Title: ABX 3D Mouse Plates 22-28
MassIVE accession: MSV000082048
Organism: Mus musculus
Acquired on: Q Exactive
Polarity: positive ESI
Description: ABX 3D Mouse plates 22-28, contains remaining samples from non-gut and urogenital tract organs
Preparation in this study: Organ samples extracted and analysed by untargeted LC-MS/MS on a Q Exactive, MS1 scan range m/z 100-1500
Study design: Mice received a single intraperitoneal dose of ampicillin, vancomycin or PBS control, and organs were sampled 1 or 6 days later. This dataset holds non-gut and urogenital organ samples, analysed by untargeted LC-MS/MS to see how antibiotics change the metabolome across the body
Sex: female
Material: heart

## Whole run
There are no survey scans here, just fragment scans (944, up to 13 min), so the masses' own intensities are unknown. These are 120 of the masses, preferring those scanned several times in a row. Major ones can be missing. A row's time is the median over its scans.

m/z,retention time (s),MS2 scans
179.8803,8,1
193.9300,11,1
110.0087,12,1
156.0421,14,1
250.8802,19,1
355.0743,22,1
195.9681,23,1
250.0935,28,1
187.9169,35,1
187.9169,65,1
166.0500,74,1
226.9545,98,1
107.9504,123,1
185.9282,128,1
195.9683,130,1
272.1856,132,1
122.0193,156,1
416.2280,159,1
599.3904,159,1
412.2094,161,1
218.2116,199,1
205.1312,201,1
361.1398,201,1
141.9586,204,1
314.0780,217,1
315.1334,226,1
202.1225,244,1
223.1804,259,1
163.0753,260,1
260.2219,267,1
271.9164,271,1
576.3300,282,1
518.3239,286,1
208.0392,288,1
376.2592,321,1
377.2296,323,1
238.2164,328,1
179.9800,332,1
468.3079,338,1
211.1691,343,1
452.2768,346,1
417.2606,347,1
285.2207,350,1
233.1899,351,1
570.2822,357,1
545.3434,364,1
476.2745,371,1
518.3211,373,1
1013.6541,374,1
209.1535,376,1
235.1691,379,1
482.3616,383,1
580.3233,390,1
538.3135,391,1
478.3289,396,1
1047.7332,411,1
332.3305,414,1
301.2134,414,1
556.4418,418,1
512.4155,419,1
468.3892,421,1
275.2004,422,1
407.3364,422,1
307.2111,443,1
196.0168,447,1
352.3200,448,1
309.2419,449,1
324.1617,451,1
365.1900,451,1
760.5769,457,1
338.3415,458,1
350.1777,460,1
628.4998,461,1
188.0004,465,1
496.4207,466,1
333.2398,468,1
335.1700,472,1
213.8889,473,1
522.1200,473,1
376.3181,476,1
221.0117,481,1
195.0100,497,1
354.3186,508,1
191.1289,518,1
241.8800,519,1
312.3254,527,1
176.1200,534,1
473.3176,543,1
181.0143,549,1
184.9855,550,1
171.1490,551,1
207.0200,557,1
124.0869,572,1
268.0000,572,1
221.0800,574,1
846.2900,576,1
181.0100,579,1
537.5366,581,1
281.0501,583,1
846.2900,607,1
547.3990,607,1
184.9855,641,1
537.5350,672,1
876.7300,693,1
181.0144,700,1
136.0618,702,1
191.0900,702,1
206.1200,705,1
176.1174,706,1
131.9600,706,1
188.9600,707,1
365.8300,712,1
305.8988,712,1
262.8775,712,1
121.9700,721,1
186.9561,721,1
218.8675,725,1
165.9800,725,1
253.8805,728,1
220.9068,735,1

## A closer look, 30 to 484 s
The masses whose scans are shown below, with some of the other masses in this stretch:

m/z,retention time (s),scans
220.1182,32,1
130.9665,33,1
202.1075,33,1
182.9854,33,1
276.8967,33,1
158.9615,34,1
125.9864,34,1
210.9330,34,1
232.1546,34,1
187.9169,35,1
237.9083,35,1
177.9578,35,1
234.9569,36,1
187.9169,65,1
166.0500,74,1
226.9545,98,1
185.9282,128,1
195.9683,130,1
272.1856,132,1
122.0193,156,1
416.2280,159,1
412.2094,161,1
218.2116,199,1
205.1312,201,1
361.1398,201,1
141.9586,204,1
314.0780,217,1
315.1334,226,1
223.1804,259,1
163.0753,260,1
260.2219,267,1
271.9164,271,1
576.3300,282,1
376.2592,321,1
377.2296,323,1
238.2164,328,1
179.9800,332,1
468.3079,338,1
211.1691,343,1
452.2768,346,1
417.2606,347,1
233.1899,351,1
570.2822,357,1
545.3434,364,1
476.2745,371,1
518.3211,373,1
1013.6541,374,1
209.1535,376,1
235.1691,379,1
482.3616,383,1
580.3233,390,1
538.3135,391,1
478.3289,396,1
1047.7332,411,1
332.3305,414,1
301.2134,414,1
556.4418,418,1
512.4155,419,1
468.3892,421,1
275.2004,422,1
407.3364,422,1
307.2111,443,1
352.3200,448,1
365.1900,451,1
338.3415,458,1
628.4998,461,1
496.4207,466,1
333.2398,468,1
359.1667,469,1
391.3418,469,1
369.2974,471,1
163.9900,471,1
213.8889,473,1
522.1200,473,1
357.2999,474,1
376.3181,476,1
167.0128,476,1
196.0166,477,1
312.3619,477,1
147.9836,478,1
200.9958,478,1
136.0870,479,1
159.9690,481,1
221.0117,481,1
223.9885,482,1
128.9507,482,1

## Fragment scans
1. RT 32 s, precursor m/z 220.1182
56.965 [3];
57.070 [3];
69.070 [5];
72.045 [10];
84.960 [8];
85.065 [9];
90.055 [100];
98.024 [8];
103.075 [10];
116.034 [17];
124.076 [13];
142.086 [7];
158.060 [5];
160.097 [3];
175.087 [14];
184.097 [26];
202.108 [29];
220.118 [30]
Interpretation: Level 2: pantothenic acid | C9H17NO5 | [M+H]+ | CC(C)(CO)C(O)C(=O)NCCC(=O)O. Belongs to Organic oxygen compounds > Organooxygen compounds.
Peak assignments:
  220.118 C9H18NO5+ precursor
  202.108 C9H16NO4+ (H2O lost)
  184.097 C9H14NO3+ (2 H2O lost)
  160.097 C7H14NO3+ (*CNC(=O)C(O)C(C)(C)CO)
  142.086 C7H12NO2+ (C2H6O3 lost)
  124.076 C7H10NO+
  116.034 C4H6NO3+ (*C(=O)NCCC(=O)O)
  103.075 C5H11O2+ (*C(O)C(C)(C)CO)
  98.024 C4H4NO2+
  90.055 C3H8NO2+ (C6H10O3 lost)
  85.065 C5H9O+ (C4H9NO4 lost)
  72.045 C3H6NO+ (C6H12O4 lost)
  69.070 C5H9+ (C4H9NO5 lost)
  57.070 C4H9+ (C5H9NO5 lost)

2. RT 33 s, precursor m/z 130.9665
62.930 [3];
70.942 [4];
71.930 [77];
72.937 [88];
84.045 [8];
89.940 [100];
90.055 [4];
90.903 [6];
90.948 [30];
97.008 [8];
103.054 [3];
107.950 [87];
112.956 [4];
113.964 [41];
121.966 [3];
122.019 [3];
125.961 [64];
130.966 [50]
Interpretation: Likely iron adduct ion: FeC2H5NO2+.

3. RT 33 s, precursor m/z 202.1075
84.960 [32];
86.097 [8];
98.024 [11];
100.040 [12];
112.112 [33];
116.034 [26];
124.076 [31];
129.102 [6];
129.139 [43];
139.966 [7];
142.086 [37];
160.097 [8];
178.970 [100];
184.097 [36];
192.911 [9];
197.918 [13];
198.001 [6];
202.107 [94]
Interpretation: Elutes with scan 1, and the two masses fit one molecule, C9H17NO5, as [M+H]+ there and [M+H-H2O]+ here. So this ion is probably C9H16NO4+.

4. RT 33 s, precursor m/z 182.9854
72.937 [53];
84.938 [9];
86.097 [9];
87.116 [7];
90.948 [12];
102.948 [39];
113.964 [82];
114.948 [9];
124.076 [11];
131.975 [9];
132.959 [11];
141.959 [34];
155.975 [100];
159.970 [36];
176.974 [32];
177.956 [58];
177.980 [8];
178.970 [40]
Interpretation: Reads as inorganic or metal-containing ion.

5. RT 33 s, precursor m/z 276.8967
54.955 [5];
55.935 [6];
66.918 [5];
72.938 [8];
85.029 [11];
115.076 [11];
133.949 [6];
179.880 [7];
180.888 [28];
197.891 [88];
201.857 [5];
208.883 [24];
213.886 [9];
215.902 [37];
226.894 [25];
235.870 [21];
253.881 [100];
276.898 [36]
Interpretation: Reads as inorganic or metal-containing ion.

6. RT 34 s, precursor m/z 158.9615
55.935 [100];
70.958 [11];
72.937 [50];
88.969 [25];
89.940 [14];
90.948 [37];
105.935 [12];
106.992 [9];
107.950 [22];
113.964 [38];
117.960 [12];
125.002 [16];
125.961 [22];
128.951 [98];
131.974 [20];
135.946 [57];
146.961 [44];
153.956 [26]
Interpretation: Reads as salt cluster ion.

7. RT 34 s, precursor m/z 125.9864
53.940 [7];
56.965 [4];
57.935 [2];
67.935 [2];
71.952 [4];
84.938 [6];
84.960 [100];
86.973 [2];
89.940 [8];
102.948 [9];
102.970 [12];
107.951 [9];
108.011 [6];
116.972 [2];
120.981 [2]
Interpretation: Reads as inorganic or metal-containing ion.

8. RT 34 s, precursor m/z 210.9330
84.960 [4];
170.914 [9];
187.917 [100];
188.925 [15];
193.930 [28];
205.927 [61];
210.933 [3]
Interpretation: Reads as inorganic or metal-containing ion.

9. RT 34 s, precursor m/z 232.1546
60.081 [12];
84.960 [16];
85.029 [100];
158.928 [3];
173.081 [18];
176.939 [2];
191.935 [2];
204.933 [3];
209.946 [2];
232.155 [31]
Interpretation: Level 3: CAR 4:0 | C11H21NO4 | [M+H]+. Branching and the place of the chain on the backbone are not determined.
Peak assignments:
  232.155 C11H22NO4+ precursor
  173.081 C8H13O4+ (C3H9N lost)
  85.029 C4H5O2+ (C7H17NO2 lost)
  60.081 C3H10N+ (C8H12O4 lost)

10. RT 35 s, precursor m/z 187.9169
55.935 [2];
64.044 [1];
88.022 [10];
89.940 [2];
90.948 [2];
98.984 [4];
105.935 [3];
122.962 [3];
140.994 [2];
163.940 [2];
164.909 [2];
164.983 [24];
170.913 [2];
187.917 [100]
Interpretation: Reads as inorganic or metal-containing ion.

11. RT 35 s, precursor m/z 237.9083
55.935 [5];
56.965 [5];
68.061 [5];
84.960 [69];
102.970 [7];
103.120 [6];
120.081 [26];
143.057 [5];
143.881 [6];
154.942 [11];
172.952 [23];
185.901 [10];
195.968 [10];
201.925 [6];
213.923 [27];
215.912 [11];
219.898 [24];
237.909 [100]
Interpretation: Reads as inorganic or metal-containing ion.

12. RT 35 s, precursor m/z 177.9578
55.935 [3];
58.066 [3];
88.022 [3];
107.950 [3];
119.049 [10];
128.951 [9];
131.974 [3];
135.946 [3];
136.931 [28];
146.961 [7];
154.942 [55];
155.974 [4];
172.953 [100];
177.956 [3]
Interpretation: Reads as inorganic or metal-containing ion.

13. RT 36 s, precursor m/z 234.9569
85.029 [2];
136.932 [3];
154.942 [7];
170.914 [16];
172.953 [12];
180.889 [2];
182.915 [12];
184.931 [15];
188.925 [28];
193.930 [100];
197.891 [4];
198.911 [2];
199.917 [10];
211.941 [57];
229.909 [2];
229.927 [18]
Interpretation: Reads as inorganic or metal-containing ion.

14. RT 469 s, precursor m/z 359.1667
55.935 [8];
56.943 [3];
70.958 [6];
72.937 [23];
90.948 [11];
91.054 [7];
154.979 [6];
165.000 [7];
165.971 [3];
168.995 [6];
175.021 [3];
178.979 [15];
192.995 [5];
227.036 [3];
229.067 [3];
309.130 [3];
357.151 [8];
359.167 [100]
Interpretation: Likely iron adduct ion: FeC17H34NOCl+.

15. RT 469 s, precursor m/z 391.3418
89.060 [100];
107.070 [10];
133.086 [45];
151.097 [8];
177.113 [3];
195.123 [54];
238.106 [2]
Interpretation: [M+H]+ of C22H46O5; probably 2-[2-[2-(2-tetradecoxyethoxy)ethoxy]ethoxy]ethanol, CCCCCCCCCCCCCCOCCOCCOCCOCCO or a near isomer. Likely class: Organooxygen compounds.
Peak assignments:
  195.123 C8H19O5+ (C14H28 lost)
  151.097 C6H15O4+
  107.070 C4H11O3+

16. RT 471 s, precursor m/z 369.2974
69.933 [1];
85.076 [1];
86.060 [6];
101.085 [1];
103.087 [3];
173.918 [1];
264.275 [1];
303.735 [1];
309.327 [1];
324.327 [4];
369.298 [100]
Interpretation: Composition C20H42NaO4+; not identified further. Another ion of the same compound would help confirm this.

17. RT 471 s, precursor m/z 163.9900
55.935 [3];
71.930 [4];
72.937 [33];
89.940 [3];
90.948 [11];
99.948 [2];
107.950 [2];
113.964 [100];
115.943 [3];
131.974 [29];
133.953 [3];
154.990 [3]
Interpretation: Reads as inorganic or metal-containing ion.

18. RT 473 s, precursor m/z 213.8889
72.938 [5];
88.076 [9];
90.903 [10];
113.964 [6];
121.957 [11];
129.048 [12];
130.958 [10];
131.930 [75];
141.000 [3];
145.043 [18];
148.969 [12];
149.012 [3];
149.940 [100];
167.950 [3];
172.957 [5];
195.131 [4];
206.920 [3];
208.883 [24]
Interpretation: Reads as inorganic or metal-containing ion.

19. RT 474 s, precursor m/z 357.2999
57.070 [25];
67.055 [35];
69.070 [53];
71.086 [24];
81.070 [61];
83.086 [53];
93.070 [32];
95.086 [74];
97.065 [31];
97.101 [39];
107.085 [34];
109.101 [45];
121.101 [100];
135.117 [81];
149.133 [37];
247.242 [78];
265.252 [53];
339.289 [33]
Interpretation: Tentatively the lipid MG 18:1 (C21H40O4, [M+H]+).
Peak assignments:
  339.289 C21H39O3+ (H2O lost)
  265.252 C18H33O+ (C3H8O3 lost)
  247.242 C18H31+
  149.133 C11H17+
  135.117 C10H15+
  121.101 C9H13+
  109.101 C8H13+
  107.085 C8H11+
  97.101 C7H13+
  97.065 C6H9O+
  95.086 C7H11+
  93.070 C7H9+
  83.086 C6H11+
  81.070 C6H9+
  71.086 C5H11+
  69.070 C5H9+
  67.055 C5H7+
  57.070 C4H9+

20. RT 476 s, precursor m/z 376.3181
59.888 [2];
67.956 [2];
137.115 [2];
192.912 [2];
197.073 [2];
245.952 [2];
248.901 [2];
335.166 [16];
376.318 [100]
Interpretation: Composition C22H43NNaO2+; not identified further. Another ion of the same compound would help confirm this.

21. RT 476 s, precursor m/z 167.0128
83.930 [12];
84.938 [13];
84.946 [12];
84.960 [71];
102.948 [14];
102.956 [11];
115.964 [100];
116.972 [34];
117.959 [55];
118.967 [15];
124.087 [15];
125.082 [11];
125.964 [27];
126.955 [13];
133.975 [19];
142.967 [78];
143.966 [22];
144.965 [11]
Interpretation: Reads as inorganic or metal-containing ion.

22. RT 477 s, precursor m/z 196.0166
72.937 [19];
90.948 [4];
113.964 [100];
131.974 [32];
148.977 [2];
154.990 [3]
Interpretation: Reads as inorganic or metal-containing ion.

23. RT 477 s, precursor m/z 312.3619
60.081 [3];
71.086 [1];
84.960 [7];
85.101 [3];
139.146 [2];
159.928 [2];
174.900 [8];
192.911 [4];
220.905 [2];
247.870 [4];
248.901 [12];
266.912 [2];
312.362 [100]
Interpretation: Composition C21H46N+; not identified further. A better scan would help confirm this.

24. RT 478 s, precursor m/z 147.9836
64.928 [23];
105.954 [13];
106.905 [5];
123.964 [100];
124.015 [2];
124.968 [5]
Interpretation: Reads as inorganic or metal-containing ion.

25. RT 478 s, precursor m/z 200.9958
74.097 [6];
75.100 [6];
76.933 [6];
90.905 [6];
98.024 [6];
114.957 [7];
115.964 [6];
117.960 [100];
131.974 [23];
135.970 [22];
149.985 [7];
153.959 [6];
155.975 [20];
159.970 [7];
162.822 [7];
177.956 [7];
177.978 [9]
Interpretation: Reads as inorganic or metal-containing ion.

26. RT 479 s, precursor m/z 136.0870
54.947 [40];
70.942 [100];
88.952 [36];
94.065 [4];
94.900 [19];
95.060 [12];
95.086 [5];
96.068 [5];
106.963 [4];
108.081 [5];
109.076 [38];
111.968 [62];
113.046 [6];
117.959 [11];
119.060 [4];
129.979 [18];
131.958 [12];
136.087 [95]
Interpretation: Tentative composition C7H10N3+. A better scan would help confirm this.

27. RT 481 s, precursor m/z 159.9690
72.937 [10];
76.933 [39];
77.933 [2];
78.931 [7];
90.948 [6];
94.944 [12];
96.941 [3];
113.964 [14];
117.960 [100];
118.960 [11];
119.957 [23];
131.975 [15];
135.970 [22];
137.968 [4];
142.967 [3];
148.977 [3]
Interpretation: Reads as inorganic or metal-containing ion.

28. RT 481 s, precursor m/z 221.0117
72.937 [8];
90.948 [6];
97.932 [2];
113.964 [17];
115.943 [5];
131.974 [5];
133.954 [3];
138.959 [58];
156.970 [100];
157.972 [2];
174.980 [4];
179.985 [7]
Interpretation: Reads as inorganic or metal-containing ion.

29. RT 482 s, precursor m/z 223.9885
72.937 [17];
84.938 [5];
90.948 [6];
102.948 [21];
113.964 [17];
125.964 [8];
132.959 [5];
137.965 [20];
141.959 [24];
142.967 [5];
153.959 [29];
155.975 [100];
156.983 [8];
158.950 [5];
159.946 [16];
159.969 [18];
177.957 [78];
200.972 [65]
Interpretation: Reads as inorganic or metal-containing ion.

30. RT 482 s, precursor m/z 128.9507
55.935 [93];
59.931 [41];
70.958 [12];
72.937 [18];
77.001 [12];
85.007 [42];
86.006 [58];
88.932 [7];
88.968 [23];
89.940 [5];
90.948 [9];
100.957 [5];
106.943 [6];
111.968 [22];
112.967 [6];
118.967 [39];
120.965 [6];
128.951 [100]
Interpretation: Reads as inorganic or metal-containing ion.

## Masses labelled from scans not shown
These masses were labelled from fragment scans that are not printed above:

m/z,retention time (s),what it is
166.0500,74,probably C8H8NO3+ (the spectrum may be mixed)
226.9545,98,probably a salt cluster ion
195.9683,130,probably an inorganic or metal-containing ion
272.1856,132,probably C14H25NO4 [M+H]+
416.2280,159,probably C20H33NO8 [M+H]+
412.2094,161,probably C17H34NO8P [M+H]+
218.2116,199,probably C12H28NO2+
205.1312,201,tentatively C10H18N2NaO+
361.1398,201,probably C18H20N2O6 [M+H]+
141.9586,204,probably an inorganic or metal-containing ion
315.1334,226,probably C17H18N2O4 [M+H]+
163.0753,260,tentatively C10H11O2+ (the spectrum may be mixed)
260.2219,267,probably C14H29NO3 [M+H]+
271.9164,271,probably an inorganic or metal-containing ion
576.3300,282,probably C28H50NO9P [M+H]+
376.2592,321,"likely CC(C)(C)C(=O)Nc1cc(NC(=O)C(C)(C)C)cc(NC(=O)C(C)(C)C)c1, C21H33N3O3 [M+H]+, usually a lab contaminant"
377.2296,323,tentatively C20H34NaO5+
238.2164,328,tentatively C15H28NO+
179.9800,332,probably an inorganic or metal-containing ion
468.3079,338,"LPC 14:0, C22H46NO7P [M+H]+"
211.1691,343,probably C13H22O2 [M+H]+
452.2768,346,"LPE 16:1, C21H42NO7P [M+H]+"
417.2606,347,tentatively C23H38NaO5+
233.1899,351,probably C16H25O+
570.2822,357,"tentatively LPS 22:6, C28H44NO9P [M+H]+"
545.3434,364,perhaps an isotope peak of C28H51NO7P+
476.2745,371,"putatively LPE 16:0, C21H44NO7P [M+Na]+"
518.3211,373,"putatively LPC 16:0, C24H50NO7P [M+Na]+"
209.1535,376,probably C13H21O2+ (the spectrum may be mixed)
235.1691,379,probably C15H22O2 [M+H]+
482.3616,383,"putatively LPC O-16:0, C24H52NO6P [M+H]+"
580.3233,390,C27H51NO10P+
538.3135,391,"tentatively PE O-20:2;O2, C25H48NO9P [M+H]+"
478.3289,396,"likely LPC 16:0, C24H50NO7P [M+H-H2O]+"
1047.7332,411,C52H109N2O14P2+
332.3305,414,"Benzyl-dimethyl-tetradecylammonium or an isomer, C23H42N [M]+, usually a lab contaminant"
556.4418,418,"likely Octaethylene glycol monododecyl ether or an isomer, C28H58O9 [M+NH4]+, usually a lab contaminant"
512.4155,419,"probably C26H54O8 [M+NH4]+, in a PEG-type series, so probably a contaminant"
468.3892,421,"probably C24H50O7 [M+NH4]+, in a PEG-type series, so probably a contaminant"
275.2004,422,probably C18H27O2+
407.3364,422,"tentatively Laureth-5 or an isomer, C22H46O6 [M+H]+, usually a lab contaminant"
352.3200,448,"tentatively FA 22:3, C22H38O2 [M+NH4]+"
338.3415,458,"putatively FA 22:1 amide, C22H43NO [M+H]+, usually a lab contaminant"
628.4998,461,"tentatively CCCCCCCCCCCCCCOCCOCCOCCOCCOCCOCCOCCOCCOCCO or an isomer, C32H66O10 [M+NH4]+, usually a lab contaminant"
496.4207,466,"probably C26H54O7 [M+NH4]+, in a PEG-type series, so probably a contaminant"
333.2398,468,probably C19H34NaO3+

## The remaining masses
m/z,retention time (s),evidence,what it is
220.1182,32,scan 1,"putatively pantothenic acid, C9H17NO5 [M+H]+"
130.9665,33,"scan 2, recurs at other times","probably an iron adduct ion (perhaps background, or a peak's tail)"
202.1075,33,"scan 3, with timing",probably [M+H-H2O]+ of the molecule that gives 220.1182 (putatively pantothenic acid)
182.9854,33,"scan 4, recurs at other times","probably an inorganic or metal-containing ion (perhaps background, or a peak's tail)"
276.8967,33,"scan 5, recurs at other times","probably an inorganic or metal-containing ion (perhaps background, or a peak's tail)"
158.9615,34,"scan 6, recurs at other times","probably a salt cluster ion (perhaps background, or a peak's tail)"
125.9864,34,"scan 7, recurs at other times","probably an inorganic or metal-containing ion (perhaps background, or a peak's tail)"
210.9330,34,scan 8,probably an inorganic or metal-containing ion
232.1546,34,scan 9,"CAR 4:0, C11H21NO4 [M+H]+"
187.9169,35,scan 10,probably an inorganic or metal-containing ion
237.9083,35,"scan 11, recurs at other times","probably an inorganic or metal-containing ion (perhaps background, or a peak's tail)"
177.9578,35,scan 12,probably an inorganic or metal-containing ion
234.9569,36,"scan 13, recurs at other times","probably an inorganic or metal-containing ion (perhaps background, or a peak's tail)"
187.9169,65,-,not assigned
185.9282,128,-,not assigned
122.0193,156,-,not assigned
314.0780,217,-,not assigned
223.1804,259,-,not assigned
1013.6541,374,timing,probably [2M+Na]+ of the molecule that gives 518.3211 (putatively LPC 16:0)
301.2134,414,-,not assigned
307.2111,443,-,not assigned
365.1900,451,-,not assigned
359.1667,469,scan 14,probably an iron adduct ion
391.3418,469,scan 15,"likely 2-[2-[2-(2-tetradecoxyethoxy)ethoxy]ethoxy]ethanol or an isomer, C22H46O5 [M+H]+, usually a lab contaminant"
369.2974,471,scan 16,probably C20H42NaO4+
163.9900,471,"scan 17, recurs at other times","probably an inorganic or metal-containing ion (perhaps background, or a peak's tail)"
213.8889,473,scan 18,probably an inorganic or metal-containing ion
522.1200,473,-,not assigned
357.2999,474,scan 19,"tentatively MG 18:1, C21H40O4 [M+H]+"
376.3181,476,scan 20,probably C22H43NNaO2+
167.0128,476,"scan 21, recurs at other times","probably an inorganic or metal-containing ion (perhaps background, or a peak's tail)"
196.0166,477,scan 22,probably an inorganic or metal-containing ion
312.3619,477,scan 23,probably C21H46N+
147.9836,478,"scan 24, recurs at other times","probably an inorganic or metal-containing ion (perhaps background, or a peak's tail)"
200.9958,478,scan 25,probably an inorganic or metal-containing ion
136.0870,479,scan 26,tentatively C7H10N3+
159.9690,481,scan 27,probably an inorganic or metal-containing ion
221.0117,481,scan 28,probably an inorganic or metal-containing ion
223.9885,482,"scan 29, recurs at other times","probably an inorganic or metal-containing ion (perhaps background, or a peak's tail)"
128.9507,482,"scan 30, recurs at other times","probably an inorganic or metal-containing ion (perhaps background, or a peak's tail)"

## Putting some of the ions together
- At 32 s, 2 masses probably come from one molecule, putatively pantothenic acid (C9H17NO5): 220.1182 [M+H]+ and 202.1075 [M+H-H2O]+.
- At 373 s, 2 masses probably come from one molecule, putatively LPC 16:0 (C24H50NO7P): 518.3211 [M+Na]+ and 1013.6541 [2M+Na]+.